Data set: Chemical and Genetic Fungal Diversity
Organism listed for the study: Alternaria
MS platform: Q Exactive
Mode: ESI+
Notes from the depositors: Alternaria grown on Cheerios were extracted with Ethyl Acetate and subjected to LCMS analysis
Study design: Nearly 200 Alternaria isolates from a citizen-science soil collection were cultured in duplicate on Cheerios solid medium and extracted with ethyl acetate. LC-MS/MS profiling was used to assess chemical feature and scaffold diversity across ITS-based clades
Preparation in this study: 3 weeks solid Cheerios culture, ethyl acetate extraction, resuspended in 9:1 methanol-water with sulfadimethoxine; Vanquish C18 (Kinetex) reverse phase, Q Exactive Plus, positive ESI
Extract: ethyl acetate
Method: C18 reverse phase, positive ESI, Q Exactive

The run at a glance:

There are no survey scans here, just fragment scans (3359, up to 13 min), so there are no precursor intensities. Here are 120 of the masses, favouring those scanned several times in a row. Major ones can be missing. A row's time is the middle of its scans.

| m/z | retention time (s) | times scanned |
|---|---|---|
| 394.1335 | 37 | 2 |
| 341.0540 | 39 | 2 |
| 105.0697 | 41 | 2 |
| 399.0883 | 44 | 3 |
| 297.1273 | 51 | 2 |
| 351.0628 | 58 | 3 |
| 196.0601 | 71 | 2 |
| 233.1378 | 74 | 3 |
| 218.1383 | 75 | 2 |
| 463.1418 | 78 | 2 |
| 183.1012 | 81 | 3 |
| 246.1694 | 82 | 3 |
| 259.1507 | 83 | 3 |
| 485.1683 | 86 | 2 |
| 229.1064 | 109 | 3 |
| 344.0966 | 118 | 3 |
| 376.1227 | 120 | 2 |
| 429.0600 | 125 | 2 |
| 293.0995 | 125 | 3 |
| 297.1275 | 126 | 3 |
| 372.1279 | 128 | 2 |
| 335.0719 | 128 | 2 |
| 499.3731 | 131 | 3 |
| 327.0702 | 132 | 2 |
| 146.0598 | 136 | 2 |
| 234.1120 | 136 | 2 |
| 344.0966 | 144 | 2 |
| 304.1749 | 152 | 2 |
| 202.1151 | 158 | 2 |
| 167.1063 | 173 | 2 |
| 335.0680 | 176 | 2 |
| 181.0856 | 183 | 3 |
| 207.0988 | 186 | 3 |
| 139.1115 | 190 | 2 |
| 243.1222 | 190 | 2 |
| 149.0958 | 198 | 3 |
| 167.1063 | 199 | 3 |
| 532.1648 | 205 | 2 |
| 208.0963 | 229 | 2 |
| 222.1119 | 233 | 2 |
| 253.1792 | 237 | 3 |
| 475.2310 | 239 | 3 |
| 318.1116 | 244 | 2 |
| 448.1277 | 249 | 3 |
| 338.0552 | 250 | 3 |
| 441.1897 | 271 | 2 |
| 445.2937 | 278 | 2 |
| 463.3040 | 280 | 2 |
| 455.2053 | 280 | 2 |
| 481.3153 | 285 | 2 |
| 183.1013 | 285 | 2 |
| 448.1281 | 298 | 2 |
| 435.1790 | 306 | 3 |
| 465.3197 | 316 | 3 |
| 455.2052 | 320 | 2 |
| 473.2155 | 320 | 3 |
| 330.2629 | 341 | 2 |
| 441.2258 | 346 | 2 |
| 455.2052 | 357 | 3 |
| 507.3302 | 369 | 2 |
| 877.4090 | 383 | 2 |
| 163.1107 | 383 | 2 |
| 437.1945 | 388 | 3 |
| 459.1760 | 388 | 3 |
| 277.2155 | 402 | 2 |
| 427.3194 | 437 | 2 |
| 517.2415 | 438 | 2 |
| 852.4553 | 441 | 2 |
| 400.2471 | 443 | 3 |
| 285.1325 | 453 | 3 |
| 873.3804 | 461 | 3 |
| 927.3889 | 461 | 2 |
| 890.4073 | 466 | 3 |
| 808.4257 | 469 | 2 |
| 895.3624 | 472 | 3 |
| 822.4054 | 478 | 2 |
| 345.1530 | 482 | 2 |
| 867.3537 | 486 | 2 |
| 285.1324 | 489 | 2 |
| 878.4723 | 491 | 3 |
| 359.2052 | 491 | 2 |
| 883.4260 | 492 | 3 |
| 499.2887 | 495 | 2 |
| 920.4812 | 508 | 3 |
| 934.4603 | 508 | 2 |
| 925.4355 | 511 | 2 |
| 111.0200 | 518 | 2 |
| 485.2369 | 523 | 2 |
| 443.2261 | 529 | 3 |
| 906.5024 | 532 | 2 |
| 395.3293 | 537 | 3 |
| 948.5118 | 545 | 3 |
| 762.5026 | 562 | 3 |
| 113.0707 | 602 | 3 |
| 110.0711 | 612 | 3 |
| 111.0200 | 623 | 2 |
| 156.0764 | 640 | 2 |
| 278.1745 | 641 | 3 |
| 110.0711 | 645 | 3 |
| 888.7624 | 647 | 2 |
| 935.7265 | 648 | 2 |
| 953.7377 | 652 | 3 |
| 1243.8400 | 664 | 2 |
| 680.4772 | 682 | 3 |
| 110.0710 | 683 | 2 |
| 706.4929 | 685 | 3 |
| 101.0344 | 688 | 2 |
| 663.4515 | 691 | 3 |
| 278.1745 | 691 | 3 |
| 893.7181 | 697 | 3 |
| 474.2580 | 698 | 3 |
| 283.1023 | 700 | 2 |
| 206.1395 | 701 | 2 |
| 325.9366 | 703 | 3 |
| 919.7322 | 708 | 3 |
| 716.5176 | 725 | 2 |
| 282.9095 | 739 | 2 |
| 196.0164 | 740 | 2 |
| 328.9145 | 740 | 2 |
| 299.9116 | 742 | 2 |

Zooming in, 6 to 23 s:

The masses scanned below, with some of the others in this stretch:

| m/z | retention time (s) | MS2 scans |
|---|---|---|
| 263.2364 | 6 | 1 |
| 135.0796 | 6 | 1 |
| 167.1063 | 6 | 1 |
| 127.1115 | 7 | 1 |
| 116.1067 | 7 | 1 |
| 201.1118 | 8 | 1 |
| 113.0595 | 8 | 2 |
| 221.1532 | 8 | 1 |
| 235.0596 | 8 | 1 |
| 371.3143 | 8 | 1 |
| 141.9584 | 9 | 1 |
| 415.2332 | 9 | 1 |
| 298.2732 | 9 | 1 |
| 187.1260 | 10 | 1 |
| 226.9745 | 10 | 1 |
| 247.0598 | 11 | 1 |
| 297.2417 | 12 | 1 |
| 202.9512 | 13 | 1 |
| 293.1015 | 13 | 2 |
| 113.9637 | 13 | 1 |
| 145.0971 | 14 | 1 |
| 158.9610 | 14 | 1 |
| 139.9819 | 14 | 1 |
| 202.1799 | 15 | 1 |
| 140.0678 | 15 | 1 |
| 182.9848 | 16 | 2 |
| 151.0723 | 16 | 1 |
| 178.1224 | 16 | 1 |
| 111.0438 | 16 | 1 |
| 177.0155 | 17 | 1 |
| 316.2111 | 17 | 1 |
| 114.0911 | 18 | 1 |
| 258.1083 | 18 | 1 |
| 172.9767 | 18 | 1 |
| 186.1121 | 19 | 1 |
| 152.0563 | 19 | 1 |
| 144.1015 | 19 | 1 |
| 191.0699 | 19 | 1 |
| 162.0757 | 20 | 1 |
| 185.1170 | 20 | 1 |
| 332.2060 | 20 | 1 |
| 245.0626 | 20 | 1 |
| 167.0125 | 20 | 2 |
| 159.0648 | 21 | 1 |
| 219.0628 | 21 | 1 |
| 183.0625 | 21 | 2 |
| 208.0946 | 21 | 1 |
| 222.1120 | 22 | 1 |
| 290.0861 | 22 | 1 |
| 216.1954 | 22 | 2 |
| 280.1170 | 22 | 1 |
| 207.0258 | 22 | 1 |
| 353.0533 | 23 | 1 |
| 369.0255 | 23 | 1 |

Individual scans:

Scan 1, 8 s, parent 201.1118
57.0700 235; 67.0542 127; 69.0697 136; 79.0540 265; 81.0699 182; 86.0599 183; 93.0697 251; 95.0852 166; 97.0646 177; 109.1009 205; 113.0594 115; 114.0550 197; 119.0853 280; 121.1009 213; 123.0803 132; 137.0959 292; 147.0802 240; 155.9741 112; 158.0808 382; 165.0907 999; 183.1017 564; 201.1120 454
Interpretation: C10H17O4+; most likely C10H16O4 as [M+H]+. No structure assigned. (p = 0.86).
Fragment ions:
- 57.0700 C4H9+
- 67.0542 C5H7+
- 69.0697 C5H9+
- 79.0540 C6H7+
- 81.0699 C6H9+
- 93.0697 C7H9+
- 95.0852 C7H11+
- 97.0646 C6H9O+
- 109.1009 C8H13+ (loss of C2H4O4)
- 113.0594 C6H9O2+ (loss of C4H8O2)
- 119.0853 C9H11+
- 121.1009 C9H13+ (loss of CH4O4)
- 123.0803 C8H11O+ (loss of C2H6O3)
- 137.0959 C9H13O+ (loss of CH2O2 + H2O)
- 147.0802 C10H11O+ (loss of 3 H2O)
- 165.0907 C10H13O2+ (loss of 2 H2O)
- 183.1017 C10H15O3+ (loss of H2O)
- 201.1120 precursor

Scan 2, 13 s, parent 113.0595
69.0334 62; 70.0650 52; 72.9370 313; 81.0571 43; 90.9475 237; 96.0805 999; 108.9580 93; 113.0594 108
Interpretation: Ion formula C6H9O2+; adduct and structure open. A better scan would help confirm this. Some main peaks are unassigned, so the spectrum may be mixed.

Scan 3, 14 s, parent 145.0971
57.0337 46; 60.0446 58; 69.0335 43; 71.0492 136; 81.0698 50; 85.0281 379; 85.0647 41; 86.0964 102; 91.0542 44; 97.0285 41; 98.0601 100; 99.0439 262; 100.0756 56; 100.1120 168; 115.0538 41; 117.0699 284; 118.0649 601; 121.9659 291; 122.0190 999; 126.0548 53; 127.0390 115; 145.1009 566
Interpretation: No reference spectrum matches. Formula: undetermined. Fragments with one fitting formula: 100.0756 C5H10NO+, 99.0439 C5H7O2+, 98.0601 C5H8NO+, 86.0964 C5H12N+, 85.0281 C4H5O2+, 81.0698 C6H9+, 71.0492 C4H7O+, 60.0446 C2H6NO+.

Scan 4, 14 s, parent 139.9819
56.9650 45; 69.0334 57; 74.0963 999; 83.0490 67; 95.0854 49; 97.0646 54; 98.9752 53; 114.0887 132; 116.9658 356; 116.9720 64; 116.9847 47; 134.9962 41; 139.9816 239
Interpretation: Likely inorganic or metal-containing ion. (p = 0.80)

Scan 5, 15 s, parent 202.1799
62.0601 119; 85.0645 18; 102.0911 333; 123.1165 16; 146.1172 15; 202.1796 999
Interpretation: [M+H]+ of C11H23NO2, probably 4-Hydroxy-1-(2-hydroxyethyl)-2,2,6,6-tetramethylpiperidine, CC1(C)CC(O)CC(C)(C)N1CCO. (p = 0.78).
Fragment ions:
- 62.0601 C2H8NO+
- 85.0645 C5H9O+
- 102.0911 C5H12NO+
- 123.1165 C9H15+
- 146.1172 C7H16NO2+ (loss of C4H8)
- 202.1796 precursor
Ranked candidates for C11H23NO2 [M+H]+:
- 78% 4-Hydroxy-1-(2-hydroxyethyl)-2,2,6,6-tetramethylpiperidine, CC1(C)CC(O)CC(C)(C)N1CCO
- 4% 1-(2-hydroxyethyl)-2,2,5,6-tetramethylpiperidin-4-ol, CC1C(O)CC(C)(C)N(CCO)C1C
- 4% 1-(2-hydroxyethyl)-2,2,5,5-tetramethylpiperidin-4-ol, CC1(C)CN(CCO)C(C)(C)CC1O
- 14% something else

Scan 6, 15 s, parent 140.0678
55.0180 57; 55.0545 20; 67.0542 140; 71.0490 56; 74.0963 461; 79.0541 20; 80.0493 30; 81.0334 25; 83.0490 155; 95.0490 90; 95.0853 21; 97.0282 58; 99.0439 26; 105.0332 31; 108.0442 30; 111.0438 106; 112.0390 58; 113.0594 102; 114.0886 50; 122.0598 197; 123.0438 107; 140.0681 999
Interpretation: Tentative composition C5H11NNaO2+. Possibly formed in the source.

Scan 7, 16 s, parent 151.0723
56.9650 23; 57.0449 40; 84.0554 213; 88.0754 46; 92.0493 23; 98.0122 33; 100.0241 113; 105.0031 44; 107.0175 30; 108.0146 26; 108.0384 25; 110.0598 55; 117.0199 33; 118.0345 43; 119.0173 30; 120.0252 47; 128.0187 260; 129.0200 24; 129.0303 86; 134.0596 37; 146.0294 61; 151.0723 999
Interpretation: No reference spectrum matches. Formula: undetermined. Fragments with one fitting formula: 110.0598 C6H8NO+, 92.0493 C6H6N+, 88.0754 C4H10NO+, 84.0554 C3H6N3+, 57.0449 C2H5N2+.

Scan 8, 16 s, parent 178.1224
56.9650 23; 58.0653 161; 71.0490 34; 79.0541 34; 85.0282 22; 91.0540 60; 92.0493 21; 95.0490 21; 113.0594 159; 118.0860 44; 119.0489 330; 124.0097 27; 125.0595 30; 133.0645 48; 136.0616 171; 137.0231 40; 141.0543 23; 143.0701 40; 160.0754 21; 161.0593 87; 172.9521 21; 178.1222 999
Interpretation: C11H16NO+; most likely C11H15NO as [M+H]+. No structure assigned. (p = 0.84).
Fragment ions:
- 58.0653 C3H8N+
- 71.0490 C4H7O+
- 79.0541 C6H7+ (loss of C5H9NO)
- 91.0540 C7H7+ (loss of C4H9NO)
- 92.0493 C6H6N+ (loss of C5H10O)
- 95.0490 C6H7O+ (loss of C5H9N)
- 119.0489 C8H7O+ (loss of C3H9N)
- 133.0645 C9H9O+ (loss of C2H7N)
- 178.1222 precursor

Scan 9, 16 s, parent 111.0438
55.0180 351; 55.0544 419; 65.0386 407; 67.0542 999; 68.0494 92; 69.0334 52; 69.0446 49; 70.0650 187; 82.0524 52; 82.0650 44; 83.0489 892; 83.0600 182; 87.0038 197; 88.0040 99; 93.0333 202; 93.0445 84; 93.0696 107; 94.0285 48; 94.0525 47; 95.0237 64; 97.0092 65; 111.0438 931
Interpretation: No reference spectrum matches. Formula: undetermined. Neutral losses: H2O to 93.0333, CO to 83.0489, CO2 to 67.0542, CH2O2 to 65.0386. Fragments with one fitting formula: 95.0237 C4H3N2O+, 93.0333 C6H5O+, 83.0489 C5H7O+, 69.0334 C4H5O+, 67.0542 C5H7+, 65.0386 C5H5+, 55.0544 C4H7+, 55.0180 C3H3O+.

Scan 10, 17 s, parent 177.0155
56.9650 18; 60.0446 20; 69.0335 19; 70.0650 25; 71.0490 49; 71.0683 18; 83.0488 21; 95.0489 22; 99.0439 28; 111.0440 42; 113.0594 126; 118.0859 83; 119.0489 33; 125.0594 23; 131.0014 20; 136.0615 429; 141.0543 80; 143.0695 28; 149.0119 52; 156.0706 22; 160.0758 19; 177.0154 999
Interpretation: Ion formula C7H6NaO4+; adduct and structure open. Another ion of the same compound would help confirm this.

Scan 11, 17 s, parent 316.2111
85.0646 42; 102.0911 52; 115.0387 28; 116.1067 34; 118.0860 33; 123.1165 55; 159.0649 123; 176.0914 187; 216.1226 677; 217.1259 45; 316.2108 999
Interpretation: [M+H]+ of C16H29NO5; best candidate, uncertain: COC(=O)CCC(=O)OCCN1C(C)(C)CC(O)CC1(C)C. (p = 0.65).
Fragment ions:
- 85.0646 C5H9O+
- 102.0911 C5H12NO+
- 115.0387 C5H7O3+
- 116.1067 C6H14NO+
- 118.0860 C5H12NO2+
- 123.1165 C9H15+
- 159.0649 C7H11O4+
- 176.0914 C7H14NO4+
- 216.1226 C10H18NO4+
- 316.2108 precursor
Ranked candidates for C16H29NO5 [M+H]+:
- 65% COC(=O)CCC(=O)OCCN1C(C)(C)CC(O)CC1(C)C
- 6% C=C(CC(=O)OC)OOCCN1C(C)(C)CC(O)CC1(C)C
- 3% COC(=O)CCC(=O)OCCN1C(C)(C)CCC(O)C1(C)C
- 26% something else

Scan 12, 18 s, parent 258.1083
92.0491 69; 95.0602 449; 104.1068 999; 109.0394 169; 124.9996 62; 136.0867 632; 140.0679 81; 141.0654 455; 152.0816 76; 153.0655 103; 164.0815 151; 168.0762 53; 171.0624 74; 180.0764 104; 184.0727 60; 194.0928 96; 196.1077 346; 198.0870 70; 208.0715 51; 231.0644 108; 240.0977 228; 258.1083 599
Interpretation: C10H16N3O5+; most likely C10H15N3O5 as [M+H]+. No structure assigned. (p = 0.91).
Fragment ions:
- 92.0491 C6H6N+
- 95.0602 C5H7N2+
- 109.0394 C5H5N2O+
- 136.0867 C7H10N3+
- 141.0654 C6H9N2O2+
- 152.0816 C7H10N3O+
- 153.0655 C7H9N2O2+
- 164.0815 C8H10N3O+ (loss of C2H6O4)
- 168.0762 C7H10N3O2+ (loss of C3H6O3)
- 180.0764 C8H10N3O2+ (loss of C2H6O3)
- 194.0928 C9H12N3O2+ (loss of CH2O2 + H2O)
- 196.1077 C9H14N3O2+ (loss of CH2O3)
- 198.0870 C8H12N3O3+ (loss of C2H4O2)
- 208.0715 C9H10N3O3+
- 240.0977 C10H14N3O4+ (loss of H2O)
- 258.1083 precursor

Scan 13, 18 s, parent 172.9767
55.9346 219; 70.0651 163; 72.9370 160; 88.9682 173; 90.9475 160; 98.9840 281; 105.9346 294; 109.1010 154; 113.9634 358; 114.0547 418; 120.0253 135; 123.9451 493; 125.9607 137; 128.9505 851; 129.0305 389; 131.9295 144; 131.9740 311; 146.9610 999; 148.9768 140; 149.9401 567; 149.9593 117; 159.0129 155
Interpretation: Likely inorganic or metal-containing ion. (p = 0.80)

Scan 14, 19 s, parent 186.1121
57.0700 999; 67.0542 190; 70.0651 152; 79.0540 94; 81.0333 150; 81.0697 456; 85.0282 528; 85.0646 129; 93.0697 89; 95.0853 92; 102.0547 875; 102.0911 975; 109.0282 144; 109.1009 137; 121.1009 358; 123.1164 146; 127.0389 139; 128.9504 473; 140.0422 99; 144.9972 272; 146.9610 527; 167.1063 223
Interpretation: C9H16NO3+; most likely C9H15NO3 as [M+H]+. No structure assigned. (p = 0.80).
Fragment ions:
- 57.0700 C4H9+
- 67.0542 C5H7+
- 70.0651 C4H8N+
- 79.0540 C6H7+
- 81.0333 C5H5O+
- 81.0697 C6H9+
- 85.0282 C4H5O2+
- 85.0646 C5H9O+
- 93.0697 C7H9+ (loss of C2H7NO3)
- 95.0853 C7H11+ (loss of C2H5NO3)
- 102.0547 C4H8NO2+ (loss of C5H8O)
- 102.0911 C5H12NO+ (loss of C4H4O2)
- 109.0282 C6H5O2+
- 109.1009 C8H13+ (loss of CH3NO3)
- 127.0389 C6H7O3+ (loss of C3H9N)
Ranked candidates for C9H15NO3 [M+H]+:
- 7% CC(=O)CC(=O)NC(=O)CC(C)C (in silico)
- 6% 2-methyl-N-(3-oxobutanoyl)butanamide, CCC(C)C(=O)NC(=O)CC(C)=O
- 4% N-(3-oxobutanoyl)pentanamide, CCCCC(=O)NC(=O)CC(C)=O
- 83% something else

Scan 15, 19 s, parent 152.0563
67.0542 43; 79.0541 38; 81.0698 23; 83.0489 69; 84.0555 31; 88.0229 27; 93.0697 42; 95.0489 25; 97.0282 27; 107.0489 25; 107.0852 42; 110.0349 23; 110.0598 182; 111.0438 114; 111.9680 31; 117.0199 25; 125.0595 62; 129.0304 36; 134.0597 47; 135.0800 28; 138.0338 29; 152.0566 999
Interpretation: Tentative composition C5H6N5O+.

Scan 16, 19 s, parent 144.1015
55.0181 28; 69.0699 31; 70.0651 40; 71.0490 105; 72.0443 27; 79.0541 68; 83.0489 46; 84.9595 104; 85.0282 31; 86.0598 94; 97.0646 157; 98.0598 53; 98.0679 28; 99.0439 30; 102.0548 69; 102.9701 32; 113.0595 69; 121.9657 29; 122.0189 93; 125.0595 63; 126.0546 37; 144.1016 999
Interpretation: Ion formula C7H14NO2+; adduct and structure open. (p = 0.98).
Fragment ions:
- 55.0181 C3H3O+ (loss of C4H11NO)
- 69.0699 C5H9+ (loss of C2H5NO2)
- 70.0651 C4H8N+ (loss of C3H6O2)
- 71.0490 C4H7O+ (loss of C3H7NO)
- 72.0443 C3H6NO+ (loss of C4H8O)
- 79.0541 C6H7+
- 83.0489 C5H7O+ (loss of C2H7NO)
- 85.0282 C4H5O2+ (loss of C3H9N)
- 86.0598 C4H8NO+ (loss of C3H6O)
- 97.0646 C6H9O+ (loss of CH5NO)
- 98.0598 C5H8NO+ (loss of C2H6O)
- 99.0439 C5H7O2+ (loss of C2H7N)
- 102.0548 C4H8NO2+ (loss of C3H6)
- 113.0595 C6H9O2+ (loss of CH5N)
- 144.1016 precursor

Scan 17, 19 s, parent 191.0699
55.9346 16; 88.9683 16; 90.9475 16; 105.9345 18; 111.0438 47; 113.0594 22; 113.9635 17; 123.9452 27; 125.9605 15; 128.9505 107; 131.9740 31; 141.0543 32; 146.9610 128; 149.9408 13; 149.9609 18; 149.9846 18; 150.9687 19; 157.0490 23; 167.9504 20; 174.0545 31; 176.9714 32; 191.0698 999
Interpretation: Tentative composition C11H11O3+. A better scan would help confirm this.

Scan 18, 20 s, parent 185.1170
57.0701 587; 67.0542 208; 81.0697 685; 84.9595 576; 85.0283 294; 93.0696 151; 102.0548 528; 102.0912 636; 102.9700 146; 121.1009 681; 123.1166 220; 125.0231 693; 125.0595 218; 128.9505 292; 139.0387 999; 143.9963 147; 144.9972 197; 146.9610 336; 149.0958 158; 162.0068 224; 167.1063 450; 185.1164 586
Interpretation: C10H17O3+; most likely C10H16O3 as [M+H]+. No structure assigned. Some main peaks are unassigned, so the spectrum may be mixed.

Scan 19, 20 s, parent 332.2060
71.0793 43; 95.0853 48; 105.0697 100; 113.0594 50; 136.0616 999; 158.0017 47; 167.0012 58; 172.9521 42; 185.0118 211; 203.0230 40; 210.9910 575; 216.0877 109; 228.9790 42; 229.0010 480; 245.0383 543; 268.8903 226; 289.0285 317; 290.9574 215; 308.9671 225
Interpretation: Tentative composition C16H30NO6+. A better scan would help confirm this. Some main peaks are unassigned, so the spectrum may be mixed.

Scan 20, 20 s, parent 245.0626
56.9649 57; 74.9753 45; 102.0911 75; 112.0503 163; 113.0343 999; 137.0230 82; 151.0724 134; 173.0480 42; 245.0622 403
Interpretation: Tentative composition C8H14NaO7+. Another ion of the same compound would help confirm this. Some main peaks are unassigned, so the spectrum may be mixed.

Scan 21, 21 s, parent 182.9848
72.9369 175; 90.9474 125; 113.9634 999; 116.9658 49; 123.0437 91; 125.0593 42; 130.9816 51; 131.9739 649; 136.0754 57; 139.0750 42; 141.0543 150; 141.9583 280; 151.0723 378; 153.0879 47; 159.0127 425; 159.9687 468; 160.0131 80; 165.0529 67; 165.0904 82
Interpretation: Probably not a sample metabolite as such: iron adduct ion, FeC5H7N2O2+. (p = 0.93)

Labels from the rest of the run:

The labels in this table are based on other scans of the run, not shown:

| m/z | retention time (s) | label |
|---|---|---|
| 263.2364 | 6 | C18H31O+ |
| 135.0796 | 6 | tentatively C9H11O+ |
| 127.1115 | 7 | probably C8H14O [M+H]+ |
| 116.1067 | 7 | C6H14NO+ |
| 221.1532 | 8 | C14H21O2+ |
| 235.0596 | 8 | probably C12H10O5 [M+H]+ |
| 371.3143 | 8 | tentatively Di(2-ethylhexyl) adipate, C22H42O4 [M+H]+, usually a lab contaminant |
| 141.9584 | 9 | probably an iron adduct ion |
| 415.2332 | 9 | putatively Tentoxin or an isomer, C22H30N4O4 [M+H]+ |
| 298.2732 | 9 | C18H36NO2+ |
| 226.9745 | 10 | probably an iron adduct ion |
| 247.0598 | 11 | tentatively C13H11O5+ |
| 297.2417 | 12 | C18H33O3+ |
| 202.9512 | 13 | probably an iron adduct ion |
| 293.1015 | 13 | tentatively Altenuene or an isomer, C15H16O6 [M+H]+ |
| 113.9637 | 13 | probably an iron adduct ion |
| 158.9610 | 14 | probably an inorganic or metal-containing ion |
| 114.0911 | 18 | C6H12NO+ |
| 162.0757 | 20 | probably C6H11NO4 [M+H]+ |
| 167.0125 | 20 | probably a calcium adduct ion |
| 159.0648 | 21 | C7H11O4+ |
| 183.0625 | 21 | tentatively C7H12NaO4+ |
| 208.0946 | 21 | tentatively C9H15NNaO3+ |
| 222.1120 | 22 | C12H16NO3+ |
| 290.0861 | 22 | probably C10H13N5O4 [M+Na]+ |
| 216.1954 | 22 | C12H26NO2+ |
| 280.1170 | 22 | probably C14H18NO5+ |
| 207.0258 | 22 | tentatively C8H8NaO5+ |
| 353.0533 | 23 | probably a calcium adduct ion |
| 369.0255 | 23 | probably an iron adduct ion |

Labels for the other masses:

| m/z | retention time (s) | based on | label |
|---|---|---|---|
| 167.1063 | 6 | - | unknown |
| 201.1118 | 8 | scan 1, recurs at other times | probably C10H16O4 [M+H]+ (perhaps background, or a peak's tail) |
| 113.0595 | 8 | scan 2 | probably C6H9O2+ (the spectrum may be mixed) |
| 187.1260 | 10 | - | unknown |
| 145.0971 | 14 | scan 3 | unknown |
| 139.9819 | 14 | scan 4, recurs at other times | probably an inorganic or metal-containing ion (perhaps background, or a peak's tail) |
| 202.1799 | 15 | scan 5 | likely 4-Hydroxy-1-(2-hydroxyethyl)-2,2,6,6-tetramethylpiperidine, C11H23NO2 [M+H]+, usually a lab contaminant |
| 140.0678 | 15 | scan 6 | tentatively C5H11NNaO2+ |
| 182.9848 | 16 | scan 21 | probably an iron adduct ion |
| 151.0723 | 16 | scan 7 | unknown |
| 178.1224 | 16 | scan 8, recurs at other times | probably C11H15NO [M+H]+ (perhaps background, or a peak's tail) |
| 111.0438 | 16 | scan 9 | unknown |
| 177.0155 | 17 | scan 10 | probably C7H6NaO4+ |
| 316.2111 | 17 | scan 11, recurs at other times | tentatively COC(=O)CCC(=O)OCCN1C(C)(C)CC(O)CC1(C)C, C16H29NO5 [M+H]+, usually a lab contaminant (perhaps background, or a peak's tail) |
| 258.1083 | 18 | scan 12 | probably C10H15N3O5 [M+H]+ |
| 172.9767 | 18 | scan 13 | probably an inorganic or metal-containing ion |
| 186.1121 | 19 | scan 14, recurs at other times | probably C9H15NO3 [M+H]+ (perhaps background, or a peak's tail) |
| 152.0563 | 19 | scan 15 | tentatively C5H6N5O+ |
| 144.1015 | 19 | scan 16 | C7H14NO2+ |
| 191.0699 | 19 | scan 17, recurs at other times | tentatively C11H11O3+ (perhaps background, or a peak's tail) |
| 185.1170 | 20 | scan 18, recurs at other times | probably C10H16O3 [M+H]+ (the spectrum may be mixed) (perhaps background, or a peak's tail) |
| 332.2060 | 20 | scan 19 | tentatively C16H30NO6+ (the spectrum may be mixed) |
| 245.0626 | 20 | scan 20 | tentatively C8H14NaO7+ (the spectrum may be mixed) |
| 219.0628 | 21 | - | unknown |